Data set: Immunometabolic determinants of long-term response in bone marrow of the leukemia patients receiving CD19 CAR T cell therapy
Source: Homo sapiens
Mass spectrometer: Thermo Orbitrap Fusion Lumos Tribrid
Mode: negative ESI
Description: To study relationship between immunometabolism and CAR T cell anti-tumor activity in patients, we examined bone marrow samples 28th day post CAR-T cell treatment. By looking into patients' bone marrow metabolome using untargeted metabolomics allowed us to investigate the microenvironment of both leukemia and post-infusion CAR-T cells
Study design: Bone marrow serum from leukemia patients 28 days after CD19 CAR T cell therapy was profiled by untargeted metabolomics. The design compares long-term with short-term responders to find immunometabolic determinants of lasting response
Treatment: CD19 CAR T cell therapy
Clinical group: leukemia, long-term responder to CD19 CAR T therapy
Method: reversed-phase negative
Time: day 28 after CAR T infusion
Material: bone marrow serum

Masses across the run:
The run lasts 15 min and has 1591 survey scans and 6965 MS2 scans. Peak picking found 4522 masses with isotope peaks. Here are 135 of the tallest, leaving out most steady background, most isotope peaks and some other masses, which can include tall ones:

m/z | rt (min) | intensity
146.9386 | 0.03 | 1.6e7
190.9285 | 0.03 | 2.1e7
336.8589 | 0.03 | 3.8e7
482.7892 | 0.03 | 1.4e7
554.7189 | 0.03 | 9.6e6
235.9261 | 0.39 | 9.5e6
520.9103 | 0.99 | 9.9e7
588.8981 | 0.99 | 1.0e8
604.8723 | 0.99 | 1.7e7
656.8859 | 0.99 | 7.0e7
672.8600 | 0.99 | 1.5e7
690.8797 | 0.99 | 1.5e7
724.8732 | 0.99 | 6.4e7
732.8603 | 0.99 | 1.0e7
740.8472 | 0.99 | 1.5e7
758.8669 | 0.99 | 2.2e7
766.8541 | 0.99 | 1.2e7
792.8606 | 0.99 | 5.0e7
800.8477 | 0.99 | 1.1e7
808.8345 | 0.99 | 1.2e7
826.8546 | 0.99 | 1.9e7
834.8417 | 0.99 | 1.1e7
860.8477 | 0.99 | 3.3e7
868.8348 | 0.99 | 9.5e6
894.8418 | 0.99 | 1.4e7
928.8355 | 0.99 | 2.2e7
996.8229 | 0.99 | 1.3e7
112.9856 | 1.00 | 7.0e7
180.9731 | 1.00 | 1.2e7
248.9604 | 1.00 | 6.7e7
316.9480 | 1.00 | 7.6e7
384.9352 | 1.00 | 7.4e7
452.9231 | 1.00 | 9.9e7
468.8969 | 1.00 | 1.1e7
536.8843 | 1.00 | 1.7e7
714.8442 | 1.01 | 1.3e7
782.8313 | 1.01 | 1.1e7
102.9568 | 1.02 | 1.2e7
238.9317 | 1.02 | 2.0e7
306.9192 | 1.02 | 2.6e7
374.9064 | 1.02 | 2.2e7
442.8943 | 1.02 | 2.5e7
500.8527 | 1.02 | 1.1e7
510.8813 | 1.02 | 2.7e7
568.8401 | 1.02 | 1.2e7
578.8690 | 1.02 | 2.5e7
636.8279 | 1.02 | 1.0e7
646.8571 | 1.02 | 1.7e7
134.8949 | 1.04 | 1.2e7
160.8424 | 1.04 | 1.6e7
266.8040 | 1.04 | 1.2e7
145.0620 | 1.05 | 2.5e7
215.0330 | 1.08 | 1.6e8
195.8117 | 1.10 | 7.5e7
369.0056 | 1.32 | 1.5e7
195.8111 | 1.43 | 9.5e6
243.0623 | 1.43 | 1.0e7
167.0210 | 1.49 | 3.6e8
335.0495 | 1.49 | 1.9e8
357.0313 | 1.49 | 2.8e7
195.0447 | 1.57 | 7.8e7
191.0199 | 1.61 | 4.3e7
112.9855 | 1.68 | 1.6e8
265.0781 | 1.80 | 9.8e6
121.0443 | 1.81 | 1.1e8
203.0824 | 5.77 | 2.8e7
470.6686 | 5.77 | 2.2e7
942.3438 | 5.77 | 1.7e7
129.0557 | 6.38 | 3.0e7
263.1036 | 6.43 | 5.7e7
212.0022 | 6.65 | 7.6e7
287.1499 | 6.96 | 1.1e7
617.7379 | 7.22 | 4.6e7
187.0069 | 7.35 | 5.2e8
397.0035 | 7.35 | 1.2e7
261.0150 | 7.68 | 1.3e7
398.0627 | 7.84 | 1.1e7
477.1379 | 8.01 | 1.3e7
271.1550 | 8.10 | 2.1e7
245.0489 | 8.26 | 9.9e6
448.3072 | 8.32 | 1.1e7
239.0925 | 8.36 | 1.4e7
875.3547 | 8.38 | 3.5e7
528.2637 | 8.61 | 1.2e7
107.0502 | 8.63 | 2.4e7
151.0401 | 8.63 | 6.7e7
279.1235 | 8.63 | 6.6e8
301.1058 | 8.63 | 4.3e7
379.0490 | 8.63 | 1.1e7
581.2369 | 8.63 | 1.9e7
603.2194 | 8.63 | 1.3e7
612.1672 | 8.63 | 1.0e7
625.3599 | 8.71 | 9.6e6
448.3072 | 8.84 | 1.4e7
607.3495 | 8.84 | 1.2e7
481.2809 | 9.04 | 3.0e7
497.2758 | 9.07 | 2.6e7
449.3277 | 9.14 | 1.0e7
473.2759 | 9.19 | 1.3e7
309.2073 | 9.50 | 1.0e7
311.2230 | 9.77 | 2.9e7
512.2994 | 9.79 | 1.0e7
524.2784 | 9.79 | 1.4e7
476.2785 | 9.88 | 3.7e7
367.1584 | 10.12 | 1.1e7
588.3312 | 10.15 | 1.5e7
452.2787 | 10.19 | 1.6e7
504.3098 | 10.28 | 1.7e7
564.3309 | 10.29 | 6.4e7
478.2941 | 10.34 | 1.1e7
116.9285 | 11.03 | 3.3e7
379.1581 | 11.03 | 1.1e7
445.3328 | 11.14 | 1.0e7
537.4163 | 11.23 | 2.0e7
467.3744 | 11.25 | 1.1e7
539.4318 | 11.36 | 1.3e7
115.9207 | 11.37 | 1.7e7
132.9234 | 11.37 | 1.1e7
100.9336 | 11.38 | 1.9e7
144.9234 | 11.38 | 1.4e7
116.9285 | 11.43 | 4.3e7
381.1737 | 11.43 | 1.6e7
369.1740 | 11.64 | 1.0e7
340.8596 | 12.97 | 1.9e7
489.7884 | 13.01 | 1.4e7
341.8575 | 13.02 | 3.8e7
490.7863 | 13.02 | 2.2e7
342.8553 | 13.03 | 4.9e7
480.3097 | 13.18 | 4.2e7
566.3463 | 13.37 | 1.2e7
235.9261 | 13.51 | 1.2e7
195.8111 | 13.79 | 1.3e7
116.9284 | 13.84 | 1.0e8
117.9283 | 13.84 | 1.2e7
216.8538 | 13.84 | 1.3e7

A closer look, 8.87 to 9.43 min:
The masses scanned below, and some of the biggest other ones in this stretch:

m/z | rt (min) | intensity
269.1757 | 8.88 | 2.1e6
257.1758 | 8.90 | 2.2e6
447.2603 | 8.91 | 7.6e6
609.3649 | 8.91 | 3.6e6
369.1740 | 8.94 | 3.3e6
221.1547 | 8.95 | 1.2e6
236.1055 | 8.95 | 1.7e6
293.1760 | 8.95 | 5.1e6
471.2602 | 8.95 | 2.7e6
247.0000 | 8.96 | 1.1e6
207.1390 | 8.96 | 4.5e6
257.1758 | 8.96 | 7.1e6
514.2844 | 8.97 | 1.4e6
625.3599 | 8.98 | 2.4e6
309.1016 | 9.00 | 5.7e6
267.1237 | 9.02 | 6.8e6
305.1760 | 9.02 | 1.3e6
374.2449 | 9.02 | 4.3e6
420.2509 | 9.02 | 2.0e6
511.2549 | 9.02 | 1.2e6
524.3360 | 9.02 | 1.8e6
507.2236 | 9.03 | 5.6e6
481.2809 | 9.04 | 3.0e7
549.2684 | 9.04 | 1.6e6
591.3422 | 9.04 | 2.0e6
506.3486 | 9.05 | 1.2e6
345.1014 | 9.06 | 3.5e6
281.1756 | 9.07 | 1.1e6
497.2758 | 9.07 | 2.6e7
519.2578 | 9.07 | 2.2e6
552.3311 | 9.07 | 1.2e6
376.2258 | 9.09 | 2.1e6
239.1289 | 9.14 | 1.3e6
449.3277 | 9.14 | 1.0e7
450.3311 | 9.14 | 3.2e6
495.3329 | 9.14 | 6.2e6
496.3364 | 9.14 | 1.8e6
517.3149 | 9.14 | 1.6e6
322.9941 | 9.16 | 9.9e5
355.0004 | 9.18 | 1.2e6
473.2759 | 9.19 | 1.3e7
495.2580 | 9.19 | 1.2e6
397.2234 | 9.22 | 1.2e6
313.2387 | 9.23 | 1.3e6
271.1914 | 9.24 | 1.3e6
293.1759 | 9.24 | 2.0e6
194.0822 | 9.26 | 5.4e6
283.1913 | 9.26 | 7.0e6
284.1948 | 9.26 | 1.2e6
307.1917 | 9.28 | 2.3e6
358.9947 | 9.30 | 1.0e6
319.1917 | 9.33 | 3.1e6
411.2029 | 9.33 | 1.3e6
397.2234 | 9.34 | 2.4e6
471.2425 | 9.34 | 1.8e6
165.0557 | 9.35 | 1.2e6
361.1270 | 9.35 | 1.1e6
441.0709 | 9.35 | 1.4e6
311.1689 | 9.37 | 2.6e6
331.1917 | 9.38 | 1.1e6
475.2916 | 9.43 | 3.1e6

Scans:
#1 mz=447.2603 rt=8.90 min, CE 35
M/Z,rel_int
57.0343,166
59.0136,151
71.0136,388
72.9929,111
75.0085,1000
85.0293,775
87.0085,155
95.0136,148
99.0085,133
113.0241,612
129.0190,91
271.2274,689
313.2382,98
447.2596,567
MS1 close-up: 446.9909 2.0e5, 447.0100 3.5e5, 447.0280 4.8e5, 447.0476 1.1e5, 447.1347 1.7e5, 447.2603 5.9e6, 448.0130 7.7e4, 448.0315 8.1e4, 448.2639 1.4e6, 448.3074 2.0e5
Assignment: C22H39O9-; most likely C22H40O9 as [M-H]-. No structure assigned. Likely class: Fatty Acyls.
Peak formulas, by exact mass: 57.0343 C3H5O- | 59.0136 C2H3O2- | 71.0136 C3H3O2- | 72.9929 C2HO3- | 75.0085 C2H3O3- | 85.0293 C4H5O2- | 87.0085 C3H3O3- | 95.0136 C5H3O2- | 99.0085 C4H3O3- | 113.0241 C5H5O3- | 129.0190 C5H5O4- | 271.2274 C16H31O3- | 447.2596 C22H39O9- (precursor)

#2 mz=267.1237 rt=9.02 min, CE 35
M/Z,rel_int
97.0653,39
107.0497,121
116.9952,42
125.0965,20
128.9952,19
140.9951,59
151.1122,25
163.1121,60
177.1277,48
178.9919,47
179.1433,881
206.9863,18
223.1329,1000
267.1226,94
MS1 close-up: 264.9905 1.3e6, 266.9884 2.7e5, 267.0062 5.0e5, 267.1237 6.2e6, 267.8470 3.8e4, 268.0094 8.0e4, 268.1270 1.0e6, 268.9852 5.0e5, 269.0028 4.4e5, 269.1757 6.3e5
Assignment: C14H19O5-; most likely C14H20O5 as [M-H]-. No structure assigned.
Peak formulas, by exact mass: 107.0497 C7H7O- | 163.1121 C11H15O- | 177.1277 C12H17O- | 179.1433 C12H19O- | 223.1329 C13H19O3- | 267.1226 C14H19O5- (precursor)
Candidates for C14H20O5 [M-H]-, with the chance of each: 43% CCCCCc1oc(CCC(=O)O)c(C(=O)O)c1C | 4% 2-(2-carboxyethyl)-4,5-dipropylfuran-3-carboxylic acid, CCCc1oc(CCC(=O)O)c(C(=O)O)c1CCC | 53% not listed

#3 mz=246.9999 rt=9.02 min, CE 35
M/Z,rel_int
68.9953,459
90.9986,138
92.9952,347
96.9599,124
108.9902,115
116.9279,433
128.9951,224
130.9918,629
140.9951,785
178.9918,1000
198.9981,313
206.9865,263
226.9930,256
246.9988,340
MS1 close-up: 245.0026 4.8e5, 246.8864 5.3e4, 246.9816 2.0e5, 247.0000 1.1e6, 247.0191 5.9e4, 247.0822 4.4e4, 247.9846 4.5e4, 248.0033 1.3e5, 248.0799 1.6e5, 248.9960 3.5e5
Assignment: C8H2F7O-; most likely C8H3F7O as [M-H]-. No structure assigned.
Peak formulas, by exact mass: 68.9953 CF3- | 92.9952 C3F3- | 108.9902 C3F3O- | 226.9930 C8HF6O- | 246.9988 C8H2F7O- (precursor)
Candidates for C8H3F7O [M-H]-, with the chance of each: 10% 4-fluoro-3,5-bis(trifluoromethyl)phenol, Oc1cc(C(F)(F)F)c(F)c(C(F)(F)F)c1 | 8% 2-fluoro-3,5-bis(trifluoromethyl)phenol, Oc1cc(C(F)(F)F)cc(C(F)(F)F)c1F | 7% 3-fluoro-4,5-bis(trifluoromethyl)phenol, Oc1cc(F)c(C(F)(F)F)c(C(F)(F)F)c1 | 4% 2-fluoro-3,4-bis(trifluoromethyl)phenol, Oc1ccc(C(F)(F)F)c(C(F)(F)F)c1F | 4% 3-fluoro-2,5-bis(trifluoromethyl)phenol, Oc1cc(C(F)(F)F)cc(F)c1C(F)(F)F | 67% not listed

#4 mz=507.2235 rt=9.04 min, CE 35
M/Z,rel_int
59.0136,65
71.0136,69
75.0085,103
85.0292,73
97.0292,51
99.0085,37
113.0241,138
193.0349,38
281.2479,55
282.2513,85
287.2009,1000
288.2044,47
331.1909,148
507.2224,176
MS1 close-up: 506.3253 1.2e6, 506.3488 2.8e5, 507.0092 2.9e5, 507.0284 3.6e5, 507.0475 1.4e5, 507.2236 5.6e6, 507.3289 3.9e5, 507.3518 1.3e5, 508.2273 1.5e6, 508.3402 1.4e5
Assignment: C26H35O10-; most likely C26H36O10 as [M-H]-. No structure assigned.
Peak formulas, by exact mass: 59.0136 C2H3O2- | 71.0136 C3H3O2- | 75.0085 C2H3O3- | 85.0292 C4H5O2- | 97.0292 C5H5O2- | 113.0241 C5H5O3- | 287.2009 C19H27O2- | 507.2224 C26H35O10- (precursor)

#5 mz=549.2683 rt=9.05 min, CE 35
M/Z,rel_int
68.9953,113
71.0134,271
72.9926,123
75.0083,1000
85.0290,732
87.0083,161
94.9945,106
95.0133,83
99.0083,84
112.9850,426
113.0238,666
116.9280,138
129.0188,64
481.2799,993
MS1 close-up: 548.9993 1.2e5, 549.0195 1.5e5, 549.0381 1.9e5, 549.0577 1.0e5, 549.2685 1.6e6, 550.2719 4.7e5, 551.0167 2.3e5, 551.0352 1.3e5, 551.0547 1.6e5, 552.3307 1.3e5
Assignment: C27H42NaO10-; most likely C26H42O8 as [M-H+HCOONa]-. No structure assigned. This ion alone may not settle the call.
Peak formulas, by exact mass: 68.9953 CH2NaO2- | 71.0134 C3H3O2- | 72.9926 C2HO3- | 75.0083 C2H3O3- | 85.0290 C4H5O2- | 87.0083 C3H3O3- | 95.0133 C5H3O2- | 99.0083 C4H3O3- | 112.9850 C2H2NaO4- | 113.0238 C5H5O3- | 129.0188 C5H5O4-

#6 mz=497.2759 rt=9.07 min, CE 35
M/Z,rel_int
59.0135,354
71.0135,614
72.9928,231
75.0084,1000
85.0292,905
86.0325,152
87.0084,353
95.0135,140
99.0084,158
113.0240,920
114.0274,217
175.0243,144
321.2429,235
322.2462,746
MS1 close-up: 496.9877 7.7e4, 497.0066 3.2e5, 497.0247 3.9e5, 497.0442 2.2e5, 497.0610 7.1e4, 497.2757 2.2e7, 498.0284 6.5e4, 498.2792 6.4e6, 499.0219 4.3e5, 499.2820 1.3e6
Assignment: C26H41O9-; most likely C26H42O9 as [M-H]-. No structure assigned.
Peak formulas, by exact mass: 59.0135 C2H3O2- | 71.0135 C3H3O2- | 72.9928 C2HO3- | 75.0084 C2H3O3- | 85.0292 C4H5O2- | 87.0084 C3H3O3- | 95.0135 C5H3O2- | 99.0084 C4H3O3- | 113.0240 C5H5O3- | 175.0243 C6H7O6-

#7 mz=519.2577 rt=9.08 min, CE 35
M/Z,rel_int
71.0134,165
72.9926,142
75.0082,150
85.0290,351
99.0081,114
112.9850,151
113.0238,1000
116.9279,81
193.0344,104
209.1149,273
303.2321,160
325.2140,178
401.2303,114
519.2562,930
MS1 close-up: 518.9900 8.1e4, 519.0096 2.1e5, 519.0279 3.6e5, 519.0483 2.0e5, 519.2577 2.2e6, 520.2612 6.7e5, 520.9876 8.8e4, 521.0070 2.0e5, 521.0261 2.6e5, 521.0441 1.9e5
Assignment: Elutes with scan 6, and together they fit one molecule, C26H42O9, as [M-H]- there and [M+Na-2H]- here. So this ion is probably C26H40NaO9-.
Peak formulas, by exact mass: 71.0134 C3H3O2- | 72.9926 C2HO3- | 75.0082 C2H3O3- | 85.0290 C4H5O2- | 99.0081 C4H3O3- | 112.9850 C2H2NaO4- | 113.0238 C5H5O3- | 193.0344 C6H9O7- | 209.1149 C10H18NaO3- | 303.2321 C20H31O2- | 325.2140 C20H30NaO2- | 401.2303 C24H33O5- | 519.2562 C26H40NaO9- (precursor)

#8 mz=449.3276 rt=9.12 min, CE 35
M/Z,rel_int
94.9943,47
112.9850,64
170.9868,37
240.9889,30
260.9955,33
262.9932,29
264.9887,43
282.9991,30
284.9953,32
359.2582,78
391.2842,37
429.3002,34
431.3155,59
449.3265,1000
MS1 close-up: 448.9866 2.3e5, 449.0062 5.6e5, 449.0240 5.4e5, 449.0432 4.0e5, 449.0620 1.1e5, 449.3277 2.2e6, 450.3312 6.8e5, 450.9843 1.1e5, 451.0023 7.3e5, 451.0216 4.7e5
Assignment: C27H45O5-; most likely C27H46O5 as [M-H]-. No structure assigned.

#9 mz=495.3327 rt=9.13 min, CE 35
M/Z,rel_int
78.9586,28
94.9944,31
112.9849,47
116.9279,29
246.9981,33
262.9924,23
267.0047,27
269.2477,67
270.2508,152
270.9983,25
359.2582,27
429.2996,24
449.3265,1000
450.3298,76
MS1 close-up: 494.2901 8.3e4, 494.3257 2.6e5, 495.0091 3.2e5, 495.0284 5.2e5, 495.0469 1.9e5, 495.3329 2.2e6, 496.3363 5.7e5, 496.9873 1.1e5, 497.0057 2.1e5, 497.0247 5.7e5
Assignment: Appears at about the same time as scan 8, and the two masses fit one molecule, C27H46O5, as [M-H]- there and [M+HCOO]- here. That would make the ion C28H47O7-.

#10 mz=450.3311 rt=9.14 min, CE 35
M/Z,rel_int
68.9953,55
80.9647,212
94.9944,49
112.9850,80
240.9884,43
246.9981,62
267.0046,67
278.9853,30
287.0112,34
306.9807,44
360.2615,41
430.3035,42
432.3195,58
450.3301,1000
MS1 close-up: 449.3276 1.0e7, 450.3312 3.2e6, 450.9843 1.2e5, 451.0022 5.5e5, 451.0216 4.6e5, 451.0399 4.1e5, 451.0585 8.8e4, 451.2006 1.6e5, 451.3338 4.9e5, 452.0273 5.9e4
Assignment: The ion is C27H45O5-. What was isolated is the M+1 isotope of that ion.

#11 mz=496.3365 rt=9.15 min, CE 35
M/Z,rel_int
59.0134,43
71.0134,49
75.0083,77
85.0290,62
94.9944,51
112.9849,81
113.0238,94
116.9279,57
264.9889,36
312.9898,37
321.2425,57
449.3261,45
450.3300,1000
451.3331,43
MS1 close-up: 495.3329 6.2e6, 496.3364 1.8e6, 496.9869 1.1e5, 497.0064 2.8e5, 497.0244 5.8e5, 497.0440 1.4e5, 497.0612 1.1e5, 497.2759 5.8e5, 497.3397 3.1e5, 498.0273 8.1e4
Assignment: Best ion formula, uncertain: C28H47O7-. What was isolated is the M+1 isotope of that ion.

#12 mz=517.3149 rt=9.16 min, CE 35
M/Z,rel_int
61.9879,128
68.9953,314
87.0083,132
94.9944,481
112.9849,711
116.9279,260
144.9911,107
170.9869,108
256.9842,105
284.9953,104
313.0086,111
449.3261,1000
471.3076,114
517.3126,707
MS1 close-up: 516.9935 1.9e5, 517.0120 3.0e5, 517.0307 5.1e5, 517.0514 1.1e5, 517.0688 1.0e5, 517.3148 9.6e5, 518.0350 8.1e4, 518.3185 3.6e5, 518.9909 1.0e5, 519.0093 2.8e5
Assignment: Elutes with scan 8, and the two masses fit one molecule, C27H46O5, as [M-H]- there and [M-H+HCOONa]- here. So this ion is probably C28H46NaO7-.
Peak formulas, by exact mass: 68.9953 CH2NaO2- | 87.0083 C3H3O3- | 112.9849 C2H2NaO4- | 449.3261 C27H45O5- | 471.3076 C27H44NaO5- | 517.3126 C28H46NaO7- (precursor)

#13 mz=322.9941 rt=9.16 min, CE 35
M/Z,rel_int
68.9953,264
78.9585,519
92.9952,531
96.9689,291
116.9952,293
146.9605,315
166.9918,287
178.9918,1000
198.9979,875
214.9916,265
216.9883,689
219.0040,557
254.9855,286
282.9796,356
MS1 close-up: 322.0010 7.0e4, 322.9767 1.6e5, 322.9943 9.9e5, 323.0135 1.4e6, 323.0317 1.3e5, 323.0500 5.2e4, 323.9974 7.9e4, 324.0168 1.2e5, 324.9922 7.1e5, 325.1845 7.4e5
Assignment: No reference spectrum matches. No confident formula. Losses from the precursor: C6H8O6 to 146.9605. The spectrum may be mixed.

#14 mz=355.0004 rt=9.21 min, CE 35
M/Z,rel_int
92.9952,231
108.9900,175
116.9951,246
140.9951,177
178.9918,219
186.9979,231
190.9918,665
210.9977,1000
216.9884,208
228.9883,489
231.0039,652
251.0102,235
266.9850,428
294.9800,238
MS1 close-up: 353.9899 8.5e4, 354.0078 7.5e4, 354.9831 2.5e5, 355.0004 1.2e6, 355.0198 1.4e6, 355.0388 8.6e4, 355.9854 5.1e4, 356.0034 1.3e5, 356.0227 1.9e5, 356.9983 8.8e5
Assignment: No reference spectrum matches. No confident formula. The spectrum may be mixed.

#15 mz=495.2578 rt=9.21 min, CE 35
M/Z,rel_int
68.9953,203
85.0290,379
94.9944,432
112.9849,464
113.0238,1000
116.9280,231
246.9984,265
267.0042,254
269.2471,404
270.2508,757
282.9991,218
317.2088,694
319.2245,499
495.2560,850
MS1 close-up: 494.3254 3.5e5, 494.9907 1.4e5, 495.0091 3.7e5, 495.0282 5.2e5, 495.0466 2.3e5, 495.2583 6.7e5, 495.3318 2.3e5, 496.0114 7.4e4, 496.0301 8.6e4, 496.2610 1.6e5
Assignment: The ion is C24H40NaO9-. This ion alone may not settle the call. The spectrum may be mixed.

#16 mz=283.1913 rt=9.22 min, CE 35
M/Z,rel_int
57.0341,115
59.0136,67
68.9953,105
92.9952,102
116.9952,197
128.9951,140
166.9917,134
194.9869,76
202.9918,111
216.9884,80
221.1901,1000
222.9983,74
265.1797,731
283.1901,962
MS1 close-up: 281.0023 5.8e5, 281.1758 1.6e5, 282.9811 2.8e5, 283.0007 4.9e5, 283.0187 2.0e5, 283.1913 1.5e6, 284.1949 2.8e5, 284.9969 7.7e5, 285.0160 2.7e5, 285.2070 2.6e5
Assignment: Probably FA 16:2;O2, C16H28O4, as [M-H]-.
Peak formulas, by exact mass: 57.0341 C3H5O- | 59.0136 C2H3O2- | 221.1901 C15H25O- | 265.1797 C16H25O3- | 283.1901 C16H27O4- (precursor)

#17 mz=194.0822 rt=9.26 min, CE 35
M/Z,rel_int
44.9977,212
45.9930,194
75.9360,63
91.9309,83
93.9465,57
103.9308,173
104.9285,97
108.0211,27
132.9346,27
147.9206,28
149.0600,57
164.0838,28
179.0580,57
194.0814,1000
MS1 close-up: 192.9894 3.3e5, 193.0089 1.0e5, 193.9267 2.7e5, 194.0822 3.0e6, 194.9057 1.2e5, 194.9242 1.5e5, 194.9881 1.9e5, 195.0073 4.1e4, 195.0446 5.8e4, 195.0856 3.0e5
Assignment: C10H12NO3-; most likely C10H13NO3 as [M-H]-. No structure assigned.

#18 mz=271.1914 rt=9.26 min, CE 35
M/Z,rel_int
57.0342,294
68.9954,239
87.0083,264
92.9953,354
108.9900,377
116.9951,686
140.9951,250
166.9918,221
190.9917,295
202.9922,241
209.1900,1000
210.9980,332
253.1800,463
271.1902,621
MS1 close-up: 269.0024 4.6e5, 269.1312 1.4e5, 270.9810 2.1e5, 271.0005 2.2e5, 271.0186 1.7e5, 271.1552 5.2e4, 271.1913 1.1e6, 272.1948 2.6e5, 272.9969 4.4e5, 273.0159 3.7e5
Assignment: C15H27O4-; most likely C15H28O4 as [M-H]-. No structure assigned. Much of the strong signal is not assigned to this ion.

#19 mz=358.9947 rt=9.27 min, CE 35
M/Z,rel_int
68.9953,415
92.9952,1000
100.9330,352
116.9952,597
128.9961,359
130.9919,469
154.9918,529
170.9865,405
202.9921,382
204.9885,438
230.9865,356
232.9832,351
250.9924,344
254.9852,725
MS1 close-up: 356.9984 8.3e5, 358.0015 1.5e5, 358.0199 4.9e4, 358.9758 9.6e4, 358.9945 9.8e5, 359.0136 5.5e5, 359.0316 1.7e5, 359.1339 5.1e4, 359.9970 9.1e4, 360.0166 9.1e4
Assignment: Likely metal adduct ion.

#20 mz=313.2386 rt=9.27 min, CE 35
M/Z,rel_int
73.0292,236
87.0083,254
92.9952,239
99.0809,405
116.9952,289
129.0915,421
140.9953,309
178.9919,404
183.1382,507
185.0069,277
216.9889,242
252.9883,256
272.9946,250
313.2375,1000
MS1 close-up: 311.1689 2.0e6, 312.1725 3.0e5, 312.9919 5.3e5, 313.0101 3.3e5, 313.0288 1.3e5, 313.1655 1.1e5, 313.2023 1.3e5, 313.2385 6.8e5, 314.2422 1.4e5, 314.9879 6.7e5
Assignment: C18H33O4-; most likely C18H34O4 as [M-H]-. No structure assigned. Much of the strong signal is not assigned to this ion. The spectrum may be mixed.

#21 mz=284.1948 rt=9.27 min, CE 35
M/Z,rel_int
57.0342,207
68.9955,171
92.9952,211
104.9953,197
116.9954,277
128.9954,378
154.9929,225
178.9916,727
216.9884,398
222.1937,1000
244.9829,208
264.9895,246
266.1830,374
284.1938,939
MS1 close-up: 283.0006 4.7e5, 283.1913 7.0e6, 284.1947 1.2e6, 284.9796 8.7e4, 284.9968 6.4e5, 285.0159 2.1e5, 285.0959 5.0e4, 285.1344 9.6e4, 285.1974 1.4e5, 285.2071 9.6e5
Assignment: The ion is C16H27O4-. What was isolated is the M+1 isotope of that ion.

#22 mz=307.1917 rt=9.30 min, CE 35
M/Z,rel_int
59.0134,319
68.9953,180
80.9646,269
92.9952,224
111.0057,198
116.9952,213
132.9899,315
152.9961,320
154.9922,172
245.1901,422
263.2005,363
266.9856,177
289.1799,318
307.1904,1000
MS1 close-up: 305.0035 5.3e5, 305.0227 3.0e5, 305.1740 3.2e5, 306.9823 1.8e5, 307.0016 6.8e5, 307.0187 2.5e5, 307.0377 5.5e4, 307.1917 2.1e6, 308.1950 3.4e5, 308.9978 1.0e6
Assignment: C18H27O4-; most likely C18H28O4 as [M-H]-. No structure assigned. Much of the strong signal is not assigned to this ion.

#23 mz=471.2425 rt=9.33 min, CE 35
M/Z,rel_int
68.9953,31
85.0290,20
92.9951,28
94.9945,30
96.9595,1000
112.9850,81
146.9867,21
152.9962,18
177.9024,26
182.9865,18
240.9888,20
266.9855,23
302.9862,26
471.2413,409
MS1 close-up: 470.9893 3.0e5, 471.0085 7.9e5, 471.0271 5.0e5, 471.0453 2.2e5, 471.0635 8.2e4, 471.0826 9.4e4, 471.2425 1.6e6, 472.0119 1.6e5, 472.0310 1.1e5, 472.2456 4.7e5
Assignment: C24H39O7S-; most likely C24H40O7S as [M-H]-. No structure assigned. Likely class: Steroids and steroid derivatives. This scan alone may not settle the call. The spectrum may be mixed.
Peak formulas, by exact mass: 96.9595 HO4S- | 471.2413 C24H39O7S- (precursor)
Candidates for C24H40O7S [M-H]-, with the chance of each: 13% 3-Ketopetromyzonol sulfate, CC(CCCOS(=O)(=O)O)C1CCC2C3C(O)CC4CC(=O)CCC4(C)C3CC(O)C12C | 4% deoxycholic acid 12-sulfate, CC(CCC(=O)O)C1CCC2C3CCC4CC(O)CCC4(C)C3CC(OS(=O)(=O)O)C12C | 4% Chenodeoxycholic acid sulfate, CC(CCC(=O)O)C1CCC2C3C(OS(=O)(=O)O)CC4CC(O)CCC4(C)C3CCC12C | 4% Ursodeoxycholic acid 3-sulfate, CC(CCC(=O)O)C1CCC2C3C(O)CC4CC(OS(=O)(=O)O)CCC4(C)C3CCC12C | 3% deoxycholic acid sulfate, CC(CCC(=O)OS(=O)(=O)O)C1CCC2C3C(O)CC4CCCCC4(C)C3CC(O)C12C | 72% not listed

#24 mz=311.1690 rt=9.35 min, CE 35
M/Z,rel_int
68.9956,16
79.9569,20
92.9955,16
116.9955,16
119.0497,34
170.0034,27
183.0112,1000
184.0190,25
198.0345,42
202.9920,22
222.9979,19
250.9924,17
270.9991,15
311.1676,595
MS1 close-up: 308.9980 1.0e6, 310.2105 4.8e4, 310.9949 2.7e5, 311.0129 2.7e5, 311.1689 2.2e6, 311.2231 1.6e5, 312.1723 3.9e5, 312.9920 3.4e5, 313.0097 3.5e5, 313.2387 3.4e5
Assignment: C17H27O3S-; most likely C17H28O3S as [M-H]-. No structure assigned. Likely class: Benzene and substituted derivatives.
Peak formulas, by exact mass: 183.0112 C8H7O3S- | 311.1676 C17H27O3S- (precursor)
Candidates for C17H28O3S [M-H]-, with the chance of each: 13% 4-undecan-3-ylbenzenesulfonic acid, CCCCCCCCC(CC)c1ccc(S(=O)(=O)O)cc1 | 11% 4-undecan-6-ylbenzenesulfonic acid, CCCCCC(CCCCC)c1ccc(S(=O)(=O)O)cc1 | 7% C11-LAS, CCCCCCC(CCCC)c1ccc(S(=O)(=O)O)cc1 | 7% 4-undecan-2-ylbenzenesulfonic acid, CCCCCCCCCC(C)c1ccc(S(=O)(=O)O)cc1 | 62% not listed

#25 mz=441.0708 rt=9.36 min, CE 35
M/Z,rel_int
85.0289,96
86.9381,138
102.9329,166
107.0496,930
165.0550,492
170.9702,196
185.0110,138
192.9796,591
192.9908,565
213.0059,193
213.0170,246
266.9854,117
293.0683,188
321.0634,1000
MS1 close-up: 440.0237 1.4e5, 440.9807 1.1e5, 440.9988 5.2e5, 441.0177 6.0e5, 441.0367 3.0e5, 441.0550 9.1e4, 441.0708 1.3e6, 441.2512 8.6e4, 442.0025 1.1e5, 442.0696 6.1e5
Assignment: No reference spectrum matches. No confident formula. The spectrum may be mixed.

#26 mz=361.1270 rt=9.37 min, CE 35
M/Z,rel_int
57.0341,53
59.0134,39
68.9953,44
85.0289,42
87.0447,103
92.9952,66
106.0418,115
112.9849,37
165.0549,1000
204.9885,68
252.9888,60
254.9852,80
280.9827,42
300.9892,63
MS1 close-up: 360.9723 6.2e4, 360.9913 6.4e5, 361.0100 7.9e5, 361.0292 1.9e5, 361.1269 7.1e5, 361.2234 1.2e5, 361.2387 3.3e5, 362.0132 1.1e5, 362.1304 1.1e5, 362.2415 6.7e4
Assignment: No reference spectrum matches. No confident formula. The spectrum may be mixed.

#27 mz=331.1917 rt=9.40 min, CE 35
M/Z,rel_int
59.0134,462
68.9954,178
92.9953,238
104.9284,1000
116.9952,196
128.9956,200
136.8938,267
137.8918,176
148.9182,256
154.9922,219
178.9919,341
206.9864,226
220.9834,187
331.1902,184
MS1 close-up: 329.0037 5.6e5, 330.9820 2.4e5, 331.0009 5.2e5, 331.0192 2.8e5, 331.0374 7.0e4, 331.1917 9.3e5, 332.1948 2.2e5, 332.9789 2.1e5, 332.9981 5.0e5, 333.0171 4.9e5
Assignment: Best ion formula, uncertain: C20H27O4-. Much of the strong signal is not assigned to this ion. The spectrum may be mixed.

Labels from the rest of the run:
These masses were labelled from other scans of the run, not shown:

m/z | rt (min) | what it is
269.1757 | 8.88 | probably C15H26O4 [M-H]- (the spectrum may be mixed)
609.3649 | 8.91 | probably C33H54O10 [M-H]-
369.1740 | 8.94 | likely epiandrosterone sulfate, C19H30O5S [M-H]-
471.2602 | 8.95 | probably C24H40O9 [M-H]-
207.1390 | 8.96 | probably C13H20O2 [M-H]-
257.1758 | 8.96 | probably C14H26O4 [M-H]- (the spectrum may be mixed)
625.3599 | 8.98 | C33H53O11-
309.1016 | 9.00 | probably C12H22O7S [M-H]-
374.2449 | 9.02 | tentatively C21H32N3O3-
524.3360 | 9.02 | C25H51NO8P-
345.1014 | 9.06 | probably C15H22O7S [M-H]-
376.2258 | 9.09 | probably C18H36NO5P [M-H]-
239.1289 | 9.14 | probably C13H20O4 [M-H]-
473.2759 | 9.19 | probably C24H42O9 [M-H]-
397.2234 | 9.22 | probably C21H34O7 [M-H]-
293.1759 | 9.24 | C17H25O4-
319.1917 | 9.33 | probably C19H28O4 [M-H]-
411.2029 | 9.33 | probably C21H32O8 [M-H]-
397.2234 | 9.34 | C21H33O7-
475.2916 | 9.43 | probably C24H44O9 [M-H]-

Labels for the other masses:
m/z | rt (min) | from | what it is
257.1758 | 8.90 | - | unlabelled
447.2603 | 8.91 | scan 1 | probably C22H40O9 [M-H]-
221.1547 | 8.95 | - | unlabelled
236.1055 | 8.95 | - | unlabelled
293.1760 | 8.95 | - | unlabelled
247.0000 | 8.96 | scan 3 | probably C8H3F7O [M-H]-
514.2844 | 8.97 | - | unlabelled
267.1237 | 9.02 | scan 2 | probably C14H20O5 [M-H]-
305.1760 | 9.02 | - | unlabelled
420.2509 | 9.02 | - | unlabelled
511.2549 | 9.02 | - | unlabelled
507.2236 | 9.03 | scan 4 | probably C26H36O10 [M-H]-
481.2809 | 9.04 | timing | probably [M-H]- of the molecule that gives 549.2684 (C26H42O8)
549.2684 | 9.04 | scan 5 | probably C26H42O8 [M-H+HCOONa]-
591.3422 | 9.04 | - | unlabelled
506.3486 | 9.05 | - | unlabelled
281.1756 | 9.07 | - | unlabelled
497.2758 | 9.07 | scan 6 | probably C26H42O9 [M-H]-
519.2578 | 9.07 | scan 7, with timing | probably [M+Na-2H]- of the molecule that gives 497.2758 (C26H42O9)
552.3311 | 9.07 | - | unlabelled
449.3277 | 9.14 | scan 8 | probably C27H46O5 [M-H]-
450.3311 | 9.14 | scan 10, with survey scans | probably an isotope peak of 449.3277
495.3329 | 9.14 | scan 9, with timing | probably [M+HCOO]- of the molecule that gives 449.3277 (C27H46O5)
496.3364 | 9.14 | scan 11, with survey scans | probably an isotope peak of 495.3329
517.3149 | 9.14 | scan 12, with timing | probably [M-H+HCOONa]- of the molecule that gives 449.3277 (C27H46O5)
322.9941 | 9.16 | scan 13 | unlabelled
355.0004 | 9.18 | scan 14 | unlabelled
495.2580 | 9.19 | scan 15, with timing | probably [M+Na-2H]- of the molecule that gives 473.2759 (C24H42O9)
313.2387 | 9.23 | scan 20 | probably C18H34O4 [M-H]- (the spectrum may be mixed)
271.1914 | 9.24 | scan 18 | probably C15H28O4 [M-H]- (the spectrum may be mixed)
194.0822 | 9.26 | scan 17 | probably C10H13NO3 [M-H]-
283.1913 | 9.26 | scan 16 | likely FA 16:2;O2, C16H28O4 [M-H]-
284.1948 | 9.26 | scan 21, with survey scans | probably an isotope peak of 283.1913
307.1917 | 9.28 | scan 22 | probably C18H28O4 [M-H]- (the spectrum may be mixed)
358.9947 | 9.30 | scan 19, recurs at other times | probably a metal adduct ion (perhaps background, or a peak's tail)
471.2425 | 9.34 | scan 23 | probably C24H40O7S [M-H]- (the spectrum may be mixed)
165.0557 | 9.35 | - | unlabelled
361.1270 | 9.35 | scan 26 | unlabelled
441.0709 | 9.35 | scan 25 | unlabelled
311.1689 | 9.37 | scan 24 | probably C17H28O3S [M-H]-
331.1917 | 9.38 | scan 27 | tentatively C20H27O4- (the spectrum may be mixed)

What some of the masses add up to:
- At 9.04 min, 2 masses probably come from one molecule, C26H42O8: 549.2684 [M-H+HCOONa]- and 481.2809 [M-H]-.
- At 9.07 min, 2 masses probably come from one molecule, C26H42O9: 497.2758 [M-H]- and 519.2578 [M+Na-2H]-.
- At 9.14 min, 3 masses probably come from one molecule, C27H46O5: 449.3277 [M-H]-, 495.3329 [M+HCOO]- and 517.3149 [M-H+HCOONa]-.
- At 9.19 min, 2 masses probably come from one molecule, C24H42O9: 473.2759 [M-H]- and 495.2580 [M+Na-2H]-.